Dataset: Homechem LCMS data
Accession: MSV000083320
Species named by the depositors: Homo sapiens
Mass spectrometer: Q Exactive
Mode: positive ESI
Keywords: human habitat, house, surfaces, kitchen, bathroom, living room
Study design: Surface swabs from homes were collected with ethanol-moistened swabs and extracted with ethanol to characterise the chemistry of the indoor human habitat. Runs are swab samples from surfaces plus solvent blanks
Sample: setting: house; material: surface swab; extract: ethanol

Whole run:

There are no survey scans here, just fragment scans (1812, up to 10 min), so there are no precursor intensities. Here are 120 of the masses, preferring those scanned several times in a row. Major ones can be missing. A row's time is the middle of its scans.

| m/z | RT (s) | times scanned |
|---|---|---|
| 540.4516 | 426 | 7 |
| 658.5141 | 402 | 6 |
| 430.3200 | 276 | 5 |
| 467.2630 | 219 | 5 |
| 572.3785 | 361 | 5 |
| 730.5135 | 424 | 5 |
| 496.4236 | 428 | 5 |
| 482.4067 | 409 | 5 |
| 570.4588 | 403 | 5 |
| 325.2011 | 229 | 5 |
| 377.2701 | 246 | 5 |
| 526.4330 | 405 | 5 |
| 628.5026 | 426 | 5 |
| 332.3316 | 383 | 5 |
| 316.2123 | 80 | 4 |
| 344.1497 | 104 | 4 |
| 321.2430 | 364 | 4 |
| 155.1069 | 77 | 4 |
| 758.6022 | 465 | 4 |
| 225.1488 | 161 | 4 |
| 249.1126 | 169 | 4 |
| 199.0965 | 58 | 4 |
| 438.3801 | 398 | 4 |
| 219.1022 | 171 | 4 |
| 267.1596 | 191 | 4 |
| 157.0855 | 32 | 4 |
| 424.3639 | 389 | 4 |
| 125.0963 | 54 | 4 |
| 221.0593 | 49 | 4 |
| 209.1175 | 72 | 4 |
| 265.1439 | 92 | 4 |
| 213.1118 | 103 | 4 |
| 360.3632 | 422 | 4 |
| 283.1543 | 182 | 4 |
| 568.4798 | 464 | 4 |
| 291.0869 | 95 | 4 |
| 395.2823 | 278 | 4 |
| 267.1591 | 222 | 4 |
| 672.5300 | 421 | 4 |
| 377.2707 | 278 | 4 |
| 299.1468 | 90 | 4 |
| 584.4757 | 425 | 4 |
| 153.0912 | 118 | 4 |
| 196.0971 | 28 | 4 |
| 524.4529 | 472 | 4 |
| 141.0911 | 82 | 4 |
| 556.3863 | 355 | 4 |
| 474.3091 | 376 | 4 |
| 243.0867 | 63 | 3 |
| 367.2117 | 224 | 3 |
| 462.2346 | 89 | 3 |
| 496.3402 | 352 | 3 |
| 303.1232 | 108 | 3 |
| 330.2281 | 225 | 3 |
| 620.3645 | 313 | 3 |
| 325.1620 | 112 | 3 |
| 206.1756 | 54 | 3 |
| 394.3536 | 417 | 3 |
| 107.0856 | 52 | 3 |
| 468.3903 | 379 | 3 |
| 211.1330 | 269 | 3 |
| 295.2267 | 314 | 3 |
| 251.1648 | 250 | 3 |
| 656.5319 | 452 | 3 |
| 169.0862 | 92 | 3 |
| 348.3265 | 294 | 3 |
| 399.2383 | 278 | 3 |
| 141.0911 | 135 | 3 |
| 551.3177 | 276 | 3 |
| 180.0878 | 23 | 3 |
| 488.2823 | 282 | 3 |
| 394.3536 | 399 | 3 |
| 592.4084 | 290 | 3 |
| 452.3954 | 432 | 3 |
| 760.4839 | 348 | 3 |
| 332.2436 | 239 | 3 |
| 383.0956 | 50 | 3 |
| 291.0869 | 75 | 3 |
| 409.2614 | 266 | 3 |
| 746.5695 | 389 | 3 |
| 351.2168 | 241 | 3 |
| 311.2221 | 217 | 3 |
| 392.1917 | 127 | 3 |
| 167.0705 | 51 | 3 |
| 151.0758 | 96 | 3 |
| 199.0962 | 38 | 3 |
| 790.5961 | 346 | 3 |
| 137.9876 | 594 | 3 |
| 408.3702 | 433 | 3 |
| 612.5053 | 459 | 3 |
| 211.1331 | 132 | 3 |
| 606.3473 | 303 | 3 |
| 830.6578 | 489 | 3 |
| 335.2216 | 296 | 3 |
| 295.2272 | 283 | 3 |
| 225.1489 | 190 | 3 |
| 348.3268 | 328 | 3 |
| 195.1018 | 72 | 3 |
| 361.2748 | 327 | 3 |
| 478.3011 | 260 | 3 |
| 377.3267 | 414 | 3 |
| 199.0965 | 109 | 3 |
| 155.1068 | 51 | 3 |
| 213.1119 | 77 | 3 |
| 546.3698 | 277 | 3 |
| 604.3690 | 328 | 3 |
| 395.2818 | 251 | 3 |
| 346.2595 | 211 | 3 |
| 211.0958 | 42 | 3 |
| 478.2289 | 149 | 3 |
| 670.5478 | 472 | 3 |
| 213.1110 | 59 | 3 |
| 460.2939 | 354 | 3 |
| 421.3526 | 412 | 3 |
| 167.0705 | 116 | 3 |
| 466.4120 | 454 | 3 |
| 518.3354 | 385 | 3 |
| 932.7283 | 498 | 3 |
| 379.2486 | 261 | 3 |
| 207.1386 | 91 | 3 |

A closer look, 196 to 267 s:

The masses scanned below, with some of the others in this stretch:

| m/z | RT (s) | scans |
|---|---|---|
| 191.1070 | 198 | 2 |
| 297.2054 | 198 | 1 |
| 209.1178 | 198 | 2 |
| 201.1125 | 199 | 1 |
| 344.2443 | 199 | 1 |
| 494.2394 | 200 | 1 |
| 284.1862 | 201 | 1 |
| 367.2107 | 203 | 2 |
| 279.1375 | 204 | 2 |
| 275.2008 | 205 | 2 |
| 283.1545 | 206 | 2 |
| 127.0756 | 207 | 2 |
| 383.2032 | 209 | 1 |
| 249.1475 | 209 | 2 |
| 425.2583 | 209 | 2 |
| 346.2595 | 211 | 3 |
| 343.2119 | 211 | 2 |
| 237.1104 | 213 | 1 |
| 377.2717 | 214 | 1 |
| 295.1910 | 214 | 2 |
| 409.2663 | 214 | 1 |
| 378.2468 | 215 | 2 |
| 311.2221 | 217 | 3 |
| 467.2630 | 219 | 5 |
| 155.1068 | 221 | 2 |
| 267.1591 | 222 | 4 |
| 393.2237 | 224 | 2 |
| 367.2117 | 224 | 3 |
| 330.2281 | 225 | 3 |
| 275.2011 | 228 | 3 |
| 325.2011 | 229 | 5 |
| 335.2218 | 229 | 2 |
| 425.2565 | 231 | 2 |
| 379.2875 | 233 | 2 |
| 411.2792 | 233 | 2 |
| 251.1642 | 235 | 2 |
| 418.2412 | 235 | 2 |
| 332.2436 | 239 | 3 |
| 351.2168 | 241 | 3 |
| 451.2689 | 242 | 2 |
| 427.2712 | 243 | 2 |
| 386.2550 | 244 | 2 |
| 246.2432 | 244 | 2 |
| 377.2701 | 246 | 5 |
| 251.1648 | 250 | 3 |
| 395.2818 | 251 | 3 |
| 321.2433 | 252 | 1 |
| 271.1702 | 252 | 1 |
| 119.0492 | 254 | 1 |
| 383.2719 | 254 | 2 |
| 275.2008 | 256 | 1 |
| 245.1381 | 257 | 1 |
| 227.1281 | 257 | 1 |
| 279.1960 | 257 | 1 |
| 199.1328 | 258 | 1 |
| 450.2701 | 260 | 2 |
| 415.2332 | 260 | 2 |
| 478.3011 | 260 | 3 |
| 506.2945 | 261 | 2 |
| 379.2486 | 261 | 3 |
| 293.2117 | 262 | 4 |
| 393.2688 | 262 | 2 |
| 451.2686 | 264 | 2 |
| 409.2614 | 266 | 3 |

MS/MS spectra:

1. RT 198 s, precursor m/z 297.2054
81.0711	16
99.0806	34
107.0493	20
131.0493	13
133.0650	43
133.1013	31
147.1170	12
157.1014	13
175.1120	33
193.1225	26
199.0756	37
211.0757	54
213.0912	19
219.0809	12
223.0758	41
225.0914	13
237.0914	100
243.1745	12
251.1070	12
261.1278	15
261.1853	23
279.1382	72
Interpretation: Precursor loses 2 H2O to 261.1853, 3 H2O to 243.1745. Small ions: 147.1170 C11H15+, 133.1013 C10H13+, 107.0493 C7H7O+, 99.0806 C6H11O+.

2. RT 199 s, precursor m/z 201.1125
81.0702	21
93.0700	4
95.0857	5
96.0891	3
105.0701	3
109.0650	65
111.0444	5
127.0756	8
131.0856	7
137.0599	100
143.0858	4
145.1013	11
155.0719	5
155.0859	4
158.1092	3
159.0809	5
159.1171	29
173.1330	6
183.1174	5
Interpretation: Likely formula C10H16O4 ([M+H]+, ion C10H17O4+). (p = 0.84).
Peaks:
  137.0599 = C8H9O2+
  127.0756 = C7H11O2+ (C3H6O2 lost)
  111.0444 = C6H7O2+ (C4H10O2 lost)
  109.0650 = C7H9O+ (C3H8O3 lost)
  95.0857 = C7H11+ (C3H6O4 lost)
  93.0700 = C7H9+ (C3H8O4 lost)
  81.0702 = C6H9+ (C4H8O4 lost)

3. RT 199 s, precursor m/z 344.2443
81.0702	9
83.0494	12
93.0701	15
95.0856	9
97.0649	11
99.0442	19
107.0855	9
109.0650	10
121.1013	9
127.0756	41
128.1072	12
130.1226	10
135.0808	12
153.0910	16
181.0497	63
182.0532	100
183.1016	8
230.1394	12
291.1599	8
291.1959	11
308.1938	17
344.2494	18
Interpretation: Likely formula C18H30O5 ([M+NH4]+, ion C18H34NO5+). A better scan would help confirm this. (p = 0.83).
Peaks:
  291.1959 = C18H27O3+ (2 H2O + NH3 lost)
  230.1394 = C11H20NO4+ (C7H14O lost)
  183.1016 = C10H15O3+ (C8H19NO2 lost)
  181.0497 = C9H9O4+
  153.0910 = C9H13O2+ (C9H21NO3 lost)
  127.0756 = C7H11O2+
  121.1013 = C9H13+
  109.0650 = C7H9O+
  107.0855 = C8H11+
  99.0442 = C5H7O2+
  97.0649 = C6H9O+
  95.0856 = C7H11+
  93.0701 = C7H9+
  83.0494 = C5H7O+
  81.0702 = C6H9+

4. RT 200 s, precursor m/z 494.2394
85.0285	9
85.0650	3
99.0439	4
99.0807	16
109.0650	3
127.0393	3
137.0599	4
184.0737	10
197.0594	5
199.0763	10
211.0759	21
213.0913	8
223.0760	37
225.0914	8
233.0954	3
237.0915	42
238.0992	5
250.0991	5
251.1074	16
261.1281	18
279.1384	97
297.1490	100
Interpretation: Tentatively OCC1OC(OC2CCc3ccc(O)c(c3)-c3cc(ccc3O)CCC(O)C2)C(O)C(O)C1O or a related isomer (C25H32O9, [M+NH4]+). (p = 0.51).
Structure candidates for C25H32O9 [M+NH4]+, most likely first:
  OCC1OC(OC2CCc3ccc(O)c(c3)-c3cc(ccc3O)CCC(O)C2)C(O)C(O)C1O 0.26
  not listed 0.74
Peaks:
  297.1490 = C19H21O3+ (C6H15NO6 lost)
  261.1281 = C19H17O+
  251.1074 = C17H15O2+
  237.0915 = C16H13O2+
  225.0914 = C15H13O2+
  223.0760 = C15H11O2+
  213.0913 = C14H13O2+
  211.0759 = C14H11O2+
  199.0763 = C13H11O2+
  197.0594 = C13H9O2+
  99.0807 = C6H11O+
  85.0285 = C4H5O2+

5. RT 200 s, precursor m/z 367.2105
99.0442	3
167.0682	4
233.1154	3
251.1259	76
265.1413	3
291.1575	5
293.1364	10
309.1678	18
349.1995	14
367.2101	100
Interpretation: Likely formula C18H32O6 ([M+Na]+, ion C18H32NaO6+). (p = 0.88).
Peaks:
  367.2101 = C18H32NaO6+ precursor
  349.1995 = C18H30NaO5+ (H2O lost)
  309.1678 = C15H26NaO5+ (C3H6O lost)
  293.1364 = C14H22NaO5+ (C4H10O lost)
  291.1575 = C15H24NaO4+ (C3H8O2 lost)
  265.1413 = C13H22NaO4+ (C5H10O2 lost)
  251.1259 = C12H20NaO4+ (C6H12O2 lost)
  167.0682 = C7H12NaO3+

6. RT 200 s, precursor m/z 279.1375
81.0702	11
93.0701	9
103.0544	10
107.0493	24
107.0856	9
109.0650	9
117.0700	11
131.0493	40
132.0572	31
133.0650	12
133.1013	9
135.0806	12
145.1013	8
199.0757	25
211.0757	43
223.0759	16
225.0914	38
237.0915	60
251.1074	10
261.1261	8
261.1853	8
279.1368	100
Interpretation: Likely formula C19H18O2 ([M+H]+, ion C19H19O2+). (p = 0.81).
Structure candidates, most likely first:
  Oc1ccc2cc1Oc1ccc(cc1)CCC=CC=CC2 as [M+H]+ 0.26
  Oc1ccc2cc1Oc1ccc(cc1)CCC=CC(O)CC2 as [M+H-H2O]+ 0.04
  not listed 0.70
Peaks:
  279.1368 = C19H19O2+ precursor
  251.1074 = C17H15O2+ (C2H4 lost)
  237.0915 = C16H13O2+ (C3H6 lost)
  225.0914 = C15H13O2+ (C4H6 lost)
  223.0759 = C15H11O2+ (C4H8 lost)
  211.0757 = C14H11O2+ (C5H8 lost)
  199.0757 = C13H11O2+ (C6H8 lost)
  145.1013 = C11H13+ (C8H6O2 lost)
  133.1013 = C10H13+ (C9H6O2 lost)
  133.0650 = C9H9O+ (C10H10O lost)
  132.0572 = C9H8O+•
  131.0493 = C9H7O+ (C10H12O lost)
  117.0700 = C9H9+ (C10H10O2 lost)
  109.0650 = C7H9O+ (C12H10O lost)
  107.0856 = C8H11+ (C11H8O2 lost)
  107.0493 = C7H7O+ (C12H12O lost)
  103.0544 = C8H7+ (C11H12O2 lost)
  93.0701 = C7H9+ (C12H10O2 lost)
  81.0702 = C6H9+ (C13H10O2 lost)

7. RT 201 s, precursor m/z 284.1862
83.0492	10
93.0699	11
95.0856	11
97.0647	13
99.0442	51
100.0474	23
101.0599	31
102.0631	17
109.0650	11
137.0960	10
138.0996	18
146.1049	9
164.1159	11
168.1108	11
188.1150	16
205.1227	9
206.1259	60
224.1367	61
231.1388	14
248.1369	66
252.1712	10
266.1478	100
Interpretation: Ion formula probably C15H26NO4+. Some main peaks are unassigned, so the spectrum may be mixed.

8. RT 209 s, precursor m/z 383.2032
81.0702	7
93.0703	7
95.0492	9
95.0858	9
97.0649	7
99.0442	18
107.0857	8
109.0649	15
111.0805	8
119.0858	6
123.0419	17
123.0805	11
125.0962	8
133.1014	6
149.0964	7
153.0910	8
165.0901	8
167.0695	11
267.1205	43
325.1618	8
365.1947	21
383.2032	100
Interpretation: Likely formula C18H32O7 ([M+Na]+, ion C18H32NaO7+). (p = 0.80).
Peaks:
  383.2032 = C18H32NaO7+ precursor
  365.1947 = C18H30NaO6+ (H2O lost)
  325.1618 = C15H26NaO6+ (C3H6O lost)
  267.1205 = C12H20NaO5+ (C6H12O2 lost)
  167.0695 = C9H11O3+
  153.0910 = C9H13O2+
  149.0964 = C10H13O+
  133.1014 = C10H13+
  125.0962 = C8H13O+
  123.0805 = C8H11O+
  123.0419 = C5H8NaO2+
  119.0858 = C9H11+
  111.0805 = C7H11O+
  109.0649 = C7H9O+
  107.0857 = C8H11+
  99.0442 = C5H7O2+
  97.0649 = C6H9O+
  95.0858 = C7H11+
  95.0492 = C6H7O+
  93.0703 = C7H9+
  81.0702 = C6H9+

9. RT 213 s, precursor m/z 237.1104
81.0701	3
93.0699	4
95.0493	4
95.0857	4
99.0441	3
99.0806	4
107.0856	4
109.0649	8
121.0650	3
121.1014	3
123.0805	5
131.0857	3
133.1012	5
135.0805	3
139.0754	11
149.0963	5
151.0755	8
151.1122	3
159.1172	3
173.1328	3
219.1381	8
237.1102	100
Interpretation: Ion formula probably C11H18NaO4+. Another ion of the same compound would help confirm this. (p = 0.88).
Peaks:
  237.1102 = C11H18NaO4+ precursor
  151.1122 = C10H15O+ (CH3NaO3 lost)
  151.0755 = C9H11O2+
  149.0963 = C10H13O+
  139.0754 = C8H11O2+ (C3H7NaO2 lost)
  133.1012 = C10H13+
  131.0857 = C10H11+
  123.0805 = C8H11O+ (C3H7NaO3 lost)
  121.1014 = C9H13+ (C2H5NaO4 lost)
  121.0650 = C8H9O+
  109.0649 = C7H9O+ (C4H9NaO3 lost)
  107.0856 = C8H11+ (C3H7NaO4 lost)
  99.0806 = C6H11O+ (C5H7NaO3 lost)
  99.0441 = C5H7O2+ (C6H11NaO2 lost)
  95.0857 = C7H11+ (C4H7NaO4 lost)
  95.0493 = C6H7O+ (C5H11NaO3 lost)
  93.0699 = C7H9+ (C4H9NaO4 lost)
  81.0701 = C6H9+ (C5H9NaO4 lost)

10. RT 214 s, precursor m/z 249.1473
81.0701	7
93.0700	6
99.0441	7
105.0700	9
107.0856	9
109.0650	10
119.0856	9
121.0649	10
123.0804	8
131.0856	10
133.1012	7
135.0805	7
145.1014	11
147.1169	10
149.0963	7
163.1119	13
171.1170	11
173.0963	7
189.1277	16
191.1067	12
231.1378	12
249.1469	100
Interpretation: Likely formula C13H22O3 ([M+Na]+, ion C13H22NaO3+). Another ion of the same compound would help confirm this. (p = 0.73).
Peaks:
  249.1469 = C13H22NaO3+ precursor
  189.1277 = C13H17O+
  171.1170 = C13H15+
  163.1119 = C11H15O+
  149.0963 = C10H13O+
  147.1169 = C11H15+
  145.1014 = C11H13+
  133.1012 = C10H13+
  131.0856 = C10H11+
  123.0804 = C8H11O+ (C5H11NaO2 lost)
  121.0649 = C8H9O+
  119.0856 = C9H11+
  109.0650 = C7H9O+ (C6H13NaO2 lost)
  107.0856 = C8H11+ (C5H11NaO3 lost)
  105.0700 = C8H9+
  99.0441 = C5H7O2+ (C8H15NaO lost)
  93.0700 = C7H9+ (C6H13NaO3 lost)
  81.0701 = C6H9+ (C7H13NaO3 lost)

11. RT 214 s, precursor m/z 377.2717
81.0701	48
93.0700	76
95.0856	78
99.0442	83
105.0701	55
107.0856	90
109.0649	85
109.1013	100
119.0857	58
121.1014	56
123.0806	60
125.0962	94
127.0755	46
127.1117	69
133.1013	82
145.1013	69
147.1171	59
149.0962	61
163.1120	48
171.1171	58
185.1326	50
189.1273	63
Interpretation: Ranked ion formulas (unconfirmed): C20H41O4S+, score 0.90. The first would be C20H40O4S as [M+H]+. If C20H41O4S+: fragment formulas: 189.1273 C13H17O+, 185.1326 C14H17+, 171.1171 C13H15+, 163.1120 C11H15O+, 149.0962 C10H13O+, 147.1171 C11H15+, 145.1013 C11H13+, 133.1013 C10H13+, 127.1117 C8H15O+, 127.0755 C7H11O2+, 125.0962 C8H13O+, 123.0806 C8H11O+, 121.1014 C9H13+, 119.0857 C9H11+, 109.1013 C8H13+, 109.0649 C7H9O+, 107.0856 C8H11+, 105.0701 C8H9+, 99.0442 C5H7O2+, 95.0856 C7H11+, 93.0700 C7H9+, 81.0701 C6H9+.

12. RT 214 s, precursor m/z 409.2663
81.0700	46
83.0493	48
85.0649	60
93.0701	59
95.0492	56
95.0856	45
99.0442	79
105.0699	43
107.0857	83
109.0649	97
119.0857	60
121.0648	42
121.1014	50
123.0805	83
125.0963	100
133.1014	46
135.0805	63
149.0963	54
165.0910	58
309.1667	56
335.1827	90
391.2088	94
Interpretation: Small ions: 149.0963 C10H13O+, 133.1014 C10H13+, 125.0963 C8H13O+, 123.0805 C8H11O+, 121.1014 C9H13+, 121.0648 C8H9O+, 119.0857 C9H11+, 109.0649 C7H9O+, 107.0857 C8H11+, 105.0699 C8H9+, 99.0442 C5H7O2+, 95.0856 C7H11+, 95.0492 C6H7O+, 93.0701 C7H9+, 85.0649 C5H9O+, 83.0493 C5H7O+, 81.0700 C6H9+.

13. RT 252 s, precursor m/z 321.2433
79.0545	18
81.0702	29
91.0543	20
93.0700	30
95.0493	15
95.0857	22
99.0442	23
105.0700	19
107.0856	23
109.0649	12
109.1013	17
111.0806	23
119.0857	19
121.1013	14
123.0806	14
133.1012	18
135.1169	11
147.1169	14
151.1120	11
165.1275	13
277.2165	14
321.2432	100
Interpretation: The ion is C20H33O3+. (p = 1.00).
Peaks:
  321.2432 = C20H33O3+ precursor
  277.2165 = C18H29O2+ (C2H4O lost)
  165.1275 = C11H17O+ (C9H16O2 lost)
  151.1120 = C10H15O+ (C10H18O2 lost)
  147.1169 = C11H15+ (C9H18O3 lost)
  135.1169 = C10H15+ (C10H18O3 lost)
  133.1012 = C10H13+ (C10H20O3 lost)
  123.0806 = C8H11O+ (C12H22O2 lost)
  121.1013 = C9H13+
  119.0857 = C9H11+
  111.0806 = C7H11O+
  109.1013 = C8H13+
  109.0649 = C7H9O+
  107.0856 = C8H11+
  105.0700 = C8H9+
  99.0442 = C5H7O2+
  95.0857 = C7H11+
  95.0493 = C6H7O+
  93.0700 = C7H9+
  91.0543 = C7H7+
  81.0702 = C6H9+
  79.0545 = C6H7+

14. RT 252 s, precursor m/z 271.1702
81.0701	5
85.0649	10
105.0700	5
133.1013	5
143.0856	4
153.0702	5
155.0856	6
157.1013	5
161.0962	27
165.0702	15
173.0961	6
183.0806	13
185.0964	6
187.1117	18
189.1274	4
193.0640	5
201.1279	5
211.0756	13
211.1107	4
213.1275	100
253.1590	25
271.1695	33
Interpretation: The ion is C18H23O2+. (p = 0.95).
Peaks:
  271.1695 = C18H23O2+ precursor
  253.1590 = C18H21O+ (H2O lost)
  213.1275 = C15H17O+ (C3H6O lost)
  201.1279 = C14H17O+ (C4H6O lost)
  189.1274 = C13H17O+ (C5H6O lost)
  187.1117 = C13H15O+ (C5H8O lost)
  185.0964 = C13H13O+ (C5H10O lost)
  183.0806 = C13H11O+ (C5H12O lost)
  173.0961 = C12H13O+ (C6H10O lost)
  161.0962 = C11H13O+ (C7H10O lost)
  157.1013 = C12H13+ (C6H10O2 lost)
  155.0856 = C12H11+ (C6H12O2 lost)
  153.0702 = C12H9+ (C6H14O2 lost)
  143.0856 = C11H11+ (C7H12O2 lost)
  133.1013 = C10H13+ (C8H10O2 lost)
  105.0700 = C8H9+ (C10H14O2 lost)
  85.0649 = C5H9O+ (C13H14O lost)
  81.0701 = C6H9+ (C12H14O2 lost)

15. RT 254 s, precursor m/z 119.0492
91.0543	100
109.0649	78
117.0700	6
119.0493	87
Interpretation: The ion is C8H7O+. (p = 1.00).
Peaks:
  119.0493 = C8H7O+ precursor
  91.0543 = C7H7+ (CO lost)

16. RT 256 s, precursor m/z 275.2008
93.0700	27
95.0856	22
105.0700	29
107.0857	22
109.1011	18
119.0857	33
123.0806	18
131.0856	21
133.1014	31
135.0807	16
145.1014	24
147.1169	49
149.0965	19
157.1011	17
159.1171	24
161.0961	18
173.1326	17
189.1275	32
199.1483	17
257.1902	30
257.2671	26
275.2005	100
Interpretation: The ion is C18H27O2+. (p = 1.00).
Peaks:
  275.2005 = C18H27O2+ precursor
  257.1902 = C18H25O+ (H2O lost)
  199.1483 = C15H19+ (C3H8O2 lost)
  189.1275 = C13H17O+ (C5H10O lost)
  173.1326 = C13H17+ (C5H10O2 lost)
  161.0961 = C11H13O+ (C7H14O lost)
  159.1171 = C12H15+ (C6H12O2 lost)
  157.1011 = C12H13+ (C6H14O2 lost)
  149.0965 = C10H13O+ (C8H14O lost)
  147.1169 = C11H15+ (C7H12O2 lost)
  145.1014 = C11H13+ (C7H14O2 lost)
  133.1014 = C10H13+ (C8H14O2 lost)
  131.0856 = C10H11+ (C8H16O2 lost)
  123.0806 = C8H11O+ (C10H16O lost)
  119.0857 = C9H11+ (C9H16O2 lost)
  109.1011 = C8H13+ (C10H14O2 lost)
  107.0857 = C8H11+ (C10H16O2 lost)
  105.0700 = C8H9+ (C10H18O2 lost)
  95.0856 = C7H11+ (C11H16O2 lost)
  93.0700 = C7H9+ (C11H18O2 lost)

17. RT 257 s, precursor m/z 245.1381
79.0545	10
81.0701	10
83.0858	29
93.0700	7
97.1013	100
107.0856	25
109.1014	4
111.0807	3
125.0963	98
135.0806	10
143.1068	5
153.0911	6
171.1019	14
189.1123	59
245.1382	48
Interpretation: Level 3: related to the [M+H]+ ion of Diethyl 2-methyl-3-oxosuccinate, CCOC(=O)C(=O)C(C)C(=O)OCC, with +C3H6 (+42.0470 Da). Likely C12H20O5, observed as [M+H]+. The formula is firmer than the structure.
Peaks:
  245.1382 = C12H21O5+ precursor
  189.1123 = C9H17O4+ (C3H4O lost)
  171.1019 = C9H15O3+ (C3H6O2 lost)
  153.0911 = C9H13O2+ (C3H8O3 lost)
  125.0963 = C8H13O+ (C4H8O4 lost)
  111.0807 = C7H11O+ (C5H10O4 lost)
  109.1014 = C8H13+ (C4H8O5 lost)
  107.0856 = C8H11+ (C4H10O5 lost)
  97.1013 = C7H13+ (C5H8O5 lost)
  93.0700 = C7H9+ (C5H12O5 lost)
  83.0858 = C6H11+ (C6H10O5 lost)
  81.0701 = C6H9+ (C6H12O5 lost)
  79.0545 = C6H7+ (C6H14O5 lost)

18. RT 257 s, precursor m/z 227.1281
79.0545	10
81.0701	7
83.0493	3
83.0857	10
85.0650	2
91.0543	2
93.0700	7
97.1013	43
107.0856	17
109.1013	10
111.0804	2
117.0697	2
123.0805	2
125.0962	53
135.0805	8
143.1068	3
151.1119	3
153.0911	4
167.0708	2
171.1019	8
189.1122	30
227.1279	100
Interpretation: The ion is C12H19O4+. Possibly formed in the source. (p = 1.00).
Peaks:
  227.1279 = C12H19O4+ precursor
  189.1122 = C9H17O4+ (C3H2 lost)
  171.1019 = C9H15O3+ (C3H4O lost)
  153.0911 = C9H13O2+ (C3H6O2 lost)
  151.1119 = C10H15O+ (C2H4O3 lost)
  143.1068 = C8H15O2+ (C4H4O2 lost)
  125.0962 = C8H13O+ (C4H6O3 lost)
  117.0697 = C9H9+
  111.0804 = C7H11O+ (C5H8O3 lost)
  109.1013 = C8H13+ (C4H6O4 lost)
  107.0856 = C8H11+ (C4H8O4 lost)
  97.1013 = C7H13+ (C5H6O4 lost)
  93.0700 = C7H9+ (C5H10O4 lost)
  83.0857 = C6H11+ (C6H8O4 lost)
  83.0493 = C5H7O+ (C7H12O3 lost)
  81.0701 = C6H9+ (C6H10O4 lost)
  79.0545 = C6H7+ (C6H12O4 lost)

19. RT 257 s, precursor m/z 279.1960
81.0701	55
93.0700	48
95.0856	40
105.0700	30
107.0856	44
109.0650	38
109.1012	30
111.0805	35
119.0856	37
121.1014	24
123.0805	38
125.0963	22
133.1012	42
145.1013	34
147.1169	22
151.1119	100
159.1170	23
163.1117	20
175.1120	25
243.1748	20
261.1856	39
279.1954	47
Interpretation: The ion is C17H27O3+. (p = 1.00).
Peaks:
  279.1954 = C17H27O3+ precursor
  261.1856 = C17H25O2+ (H2O lost)
  243.1748 = C17H23O+ (2 H2O lost)
  175.1120 = C12H15O+ (C5H12O2 lost)
  163.1117 = C11H15O+ (C6H12O2 lost)
  159.1170 = C12H15+ (C5H12O3 lost)
  151.1119 = C10H15O+ (C7H12O2 lost)
  147.1169 = C11H15+ (C6H12O3 lost)
  145.1013 = C11H13+ (C6H14O3 lost)
  133.1012 = C10H13+ (C7H14O3 lost)
  125.0963 = C8H13O+ (C9H14O2 lost)
  123.0805 = C8H11O+ (C9H16O2 lost)
  121.1014 = C9H13+ (C8H14O3 lost)
  119.0856 = C9H11+ (C8H16O3 lost)
  111.0805 = C7H11O+ (C10H16O2 lost)
  109.1012 = C8H13+ (C9H14O3 lost)
  109.0650 = C7H9O+ (C10H18O2 lost)
  107.0856 = C8H11+ (C9H16O3 lost)
  105.0700 = C8H9+ (C9H18O3 lost)
  95.0856 = C7H11+ (C10H16O3 lost)
  93.0700 = C7H9+ (C10H18O3 lost)
  81.0701 = C6H9+ (C11H18O3 lost)

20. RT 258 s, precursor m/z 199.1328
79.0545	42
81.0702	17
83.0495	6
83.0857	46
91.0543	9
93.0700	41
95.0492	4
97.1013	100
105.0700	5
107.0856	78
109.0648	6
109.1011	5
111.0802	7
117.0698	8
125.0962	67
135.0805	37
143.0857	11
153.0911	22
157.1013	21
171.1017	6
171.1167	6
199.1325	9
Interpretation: The ion is C11H19O3+. (p = 1.00).
Structure candidates for C11H20O4 [M+H-H2O]+, most likely first:
  azelaic acid monoethyl ester, CCOC(=O)CCCCCCCC(=O)O 0.30
  not listed 0.70
Peaks:
  199.1325 = C11H19O3+ precursor
  171.1017 = C9H15O3+ (C2H4 lost)
  153.0911 = C9H13O2+ (C2H6O lost)
  125.0962 = C8H13O+ (C3H6O2 lost)
  117.0698 = C9H9+
  111.0802 = C7H11O+ (C4H8O2 lost)
  109.1011 = C8H13+ (C3H6O3 lost)
  109.0648 = C7H9O+ (C4H10O2 lost)
  107.0856 = C8H11+ (C3H8O3 lost)
  105.0700 = C8H9+
  97.1013 = C7H13+ (C4H6O3 lost)
  93.0700 = C7H9+ (C4H10O3 lost)
  91.0543 = C7H7+
  83.0857 = C6H11+ (C5H8O3 lost)
  83.0495 = C5H7O+ (C6H12O2 lost)
  81.0702 = C6H9+ (C5H10O3 lost)
  79.0545 = C6H7+ (C5H12O3 lost)

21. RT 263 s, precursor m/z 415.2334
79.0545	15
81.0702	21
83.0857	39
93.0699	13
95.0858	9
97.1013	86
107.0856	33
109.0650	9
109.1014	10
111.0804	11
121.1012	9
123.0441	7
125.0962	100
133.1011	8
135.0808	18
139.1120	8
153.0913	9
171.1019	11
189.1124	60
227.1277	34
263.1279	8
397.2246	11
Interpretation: The ion is C21H35O8+. (p = 0.94).
Peaks:
  227.1277 = C12H19O4+ (C9H16O4 lost)
  189.1124 = C9H17O4+
  171.1019 = C9H15O3+
  153.0913 = C9H13O2+
  139.1120 = C9H15O+
  133.1011 = C10H13+
  125.0962 = C8H13O+
  123.0441 = C7H7O2+
  121.1012 = C9H13+
  111.0804 = C7H11O+
  109.1014 = C8H13+
  109.0650 = C7H9O+
  107.0856 = C8H11+
  97.1013 = C7H13+
  95.0858 = C7H11+
  93.0699 = C7H9+
  83.0857 = C6H11+
  81.0702 = C6H9+
  79.0545 = C6H7+

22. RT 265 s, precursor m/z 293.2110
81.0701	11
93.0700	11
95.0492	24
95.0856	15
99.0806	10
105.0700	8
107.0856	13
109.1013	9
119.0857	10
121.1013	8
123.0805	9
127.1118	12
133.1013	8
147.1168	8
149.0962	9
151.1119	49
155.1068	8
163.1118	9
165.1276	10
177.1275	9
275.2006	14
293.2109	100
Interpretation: The ion is C18H29O3+. (p = 1.00).
Peaks:
  293.2109 = C18H29O3+ precursor
  275.2006 = C18H27O2+ (H2O lost)
  177.1275 = C12H17O+ (C6H12O2 lost)
  165.1276 = C11H17O+ (C7H12O2 lost)
  163.1118 = C11H15O+ (C7H14O2 lost)
  155.1068 = C9H15O2+ (C9H14O lost)
  151.1119 = C10H15O+ (C8H14O2 lost)
  149.0962 = C10H13O+ (C8H16O2 lost)
  147.1168 = C11H15+ (C7H14O3 lost)
  133.1013 = C10H13+ (C8H16O3 lost)
  127.1118 = C8H15O+ (C10H14O2 lost)
  123.0805 = C8H11O+ (C10H18O2 lost)
  121.1013 = C9H13+ (C9H16O3 lost)
  119.0857 = C9H11+ (C9H18O3 lost)
  109.1013 = C8H13+ (C10H16O3 lost)
  107.0856 = C8H11+ (C10H18O3 lost)
  105.0700 = C8H9+ (C10H20O3 lost)
  99.0806 = C6H11O+ (C12H18O2 lost)
  95.0856 = C7H11+ (C11H18O3 lost)
  95.0492 = C6H7O+ (C12H22O2 lost)
  93.0700 = C7H9+
  81.0701 = C6H9+

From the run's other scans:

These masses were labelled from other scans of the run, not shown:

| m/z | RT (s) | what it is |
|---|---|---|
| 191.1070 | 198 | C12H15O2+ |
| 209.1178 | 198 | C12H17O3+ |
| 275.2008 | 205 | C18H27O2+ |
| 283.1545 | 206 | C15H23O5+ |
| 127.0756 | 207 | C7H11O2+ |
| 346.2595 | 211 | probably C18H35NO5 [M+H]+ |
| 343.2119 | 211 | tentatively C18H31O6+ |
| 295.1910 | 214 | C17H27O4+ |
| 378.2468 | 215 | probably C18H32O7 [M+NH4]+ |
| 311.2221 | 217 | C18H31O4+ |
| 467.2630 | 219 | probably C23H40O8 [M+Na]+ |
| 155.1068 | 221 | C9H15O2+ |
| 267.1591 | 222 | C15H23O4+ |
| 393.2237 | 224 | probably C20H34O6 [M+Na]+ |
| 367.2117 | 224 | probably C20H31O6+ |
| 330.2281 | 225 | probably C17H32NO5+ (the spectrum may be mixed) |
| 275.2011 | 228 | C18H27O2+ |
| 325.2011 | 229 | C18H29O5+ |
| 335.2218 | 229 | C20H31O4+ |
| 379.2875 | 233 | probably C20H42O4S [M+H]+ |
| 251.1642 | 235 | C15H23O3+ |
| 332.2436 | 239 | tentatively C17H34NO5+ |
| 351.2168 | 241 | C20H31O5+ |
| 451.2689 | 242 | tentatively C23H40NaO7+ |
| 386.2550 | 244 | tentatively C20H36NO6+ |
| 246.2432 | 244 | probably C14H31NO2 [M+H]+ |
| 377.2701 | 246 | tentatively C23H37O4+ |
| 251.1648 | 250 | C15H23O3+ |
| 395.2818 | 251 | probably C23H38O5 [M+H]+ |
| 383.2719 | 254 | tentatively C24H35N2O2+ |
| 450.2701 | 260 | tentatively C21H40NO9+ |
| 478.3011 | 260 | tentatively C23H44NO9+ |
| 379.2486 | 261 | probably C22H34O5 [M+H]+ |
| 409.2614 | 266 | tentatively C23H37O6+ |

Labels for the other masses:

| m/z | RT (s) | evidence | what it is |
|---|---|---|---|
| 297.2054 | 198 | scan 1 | unknown |
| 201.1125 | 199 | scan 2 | probably C10H16O4 [M+H]+ |
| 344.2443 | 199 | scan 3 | probably C18H30O5 [M+NH4]+ |
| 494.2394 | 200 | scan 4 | tentatively OCC1OC(OC2CCc3ccc(O)c(c3)-c3cc(ccc3O)CCC(O)C2)C(O)C(O)C1O or an isomer, C25H32O9 [M+NH4]+ |
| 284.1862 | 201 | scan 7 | tentatively C15H26NO4+ (the spectrum may be mixed) |
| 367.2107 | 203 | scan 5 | probably C18H32O6 [M+Na]+ |
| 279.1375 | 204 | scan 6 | probably C19H18O2 [M+H]+ |
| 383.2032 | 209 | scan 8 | probably C18H32O7 [M+Na]+ |
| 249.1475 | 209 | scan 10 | probably C13H22O3 [M+Na]+ |
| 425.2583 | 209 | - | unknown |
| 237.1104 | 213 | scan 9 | tentatively C11H18NaO4+ |
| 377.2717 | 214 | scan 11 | unknown |
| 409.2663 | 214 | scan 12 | unknown |
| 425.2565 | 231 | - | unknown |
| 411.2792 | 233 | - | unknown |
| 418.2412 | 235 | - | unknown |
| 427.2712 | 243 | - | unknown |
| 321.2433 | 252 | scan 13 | C20H33O3+ |
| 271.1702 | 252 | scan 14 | C18H23O2+ |
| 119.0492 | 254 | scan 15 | C8H7O+ |
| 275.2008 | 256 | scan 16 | C18H27O2+ |
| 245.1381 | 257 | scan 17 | probably C12H20O5 [M+H]+ |
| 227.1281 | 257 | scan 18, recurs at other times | C12H19O4+ (perhaps background, or a peak's tail) |
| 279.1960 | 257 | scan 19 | C17H27O3+ |
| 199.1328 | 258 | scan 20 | C11H19O3+ |
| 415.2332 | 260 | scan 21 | C21H35O8+ |
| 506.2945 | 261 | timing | probably [2M+NH4]+ of the molecule that gives 245.1381 (C12H20O5) |
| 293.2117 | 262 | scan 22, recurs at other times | C18H29O3+ (perhaps background, or a peak's tail) |
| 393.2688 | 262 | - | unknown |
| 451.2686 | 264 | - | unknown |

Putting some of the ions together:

- At 257 s, 2 masses probably come from one molecule, C12H20O5: 245.1381 [M+H]+ and 506.2945 [2M+NH4]+.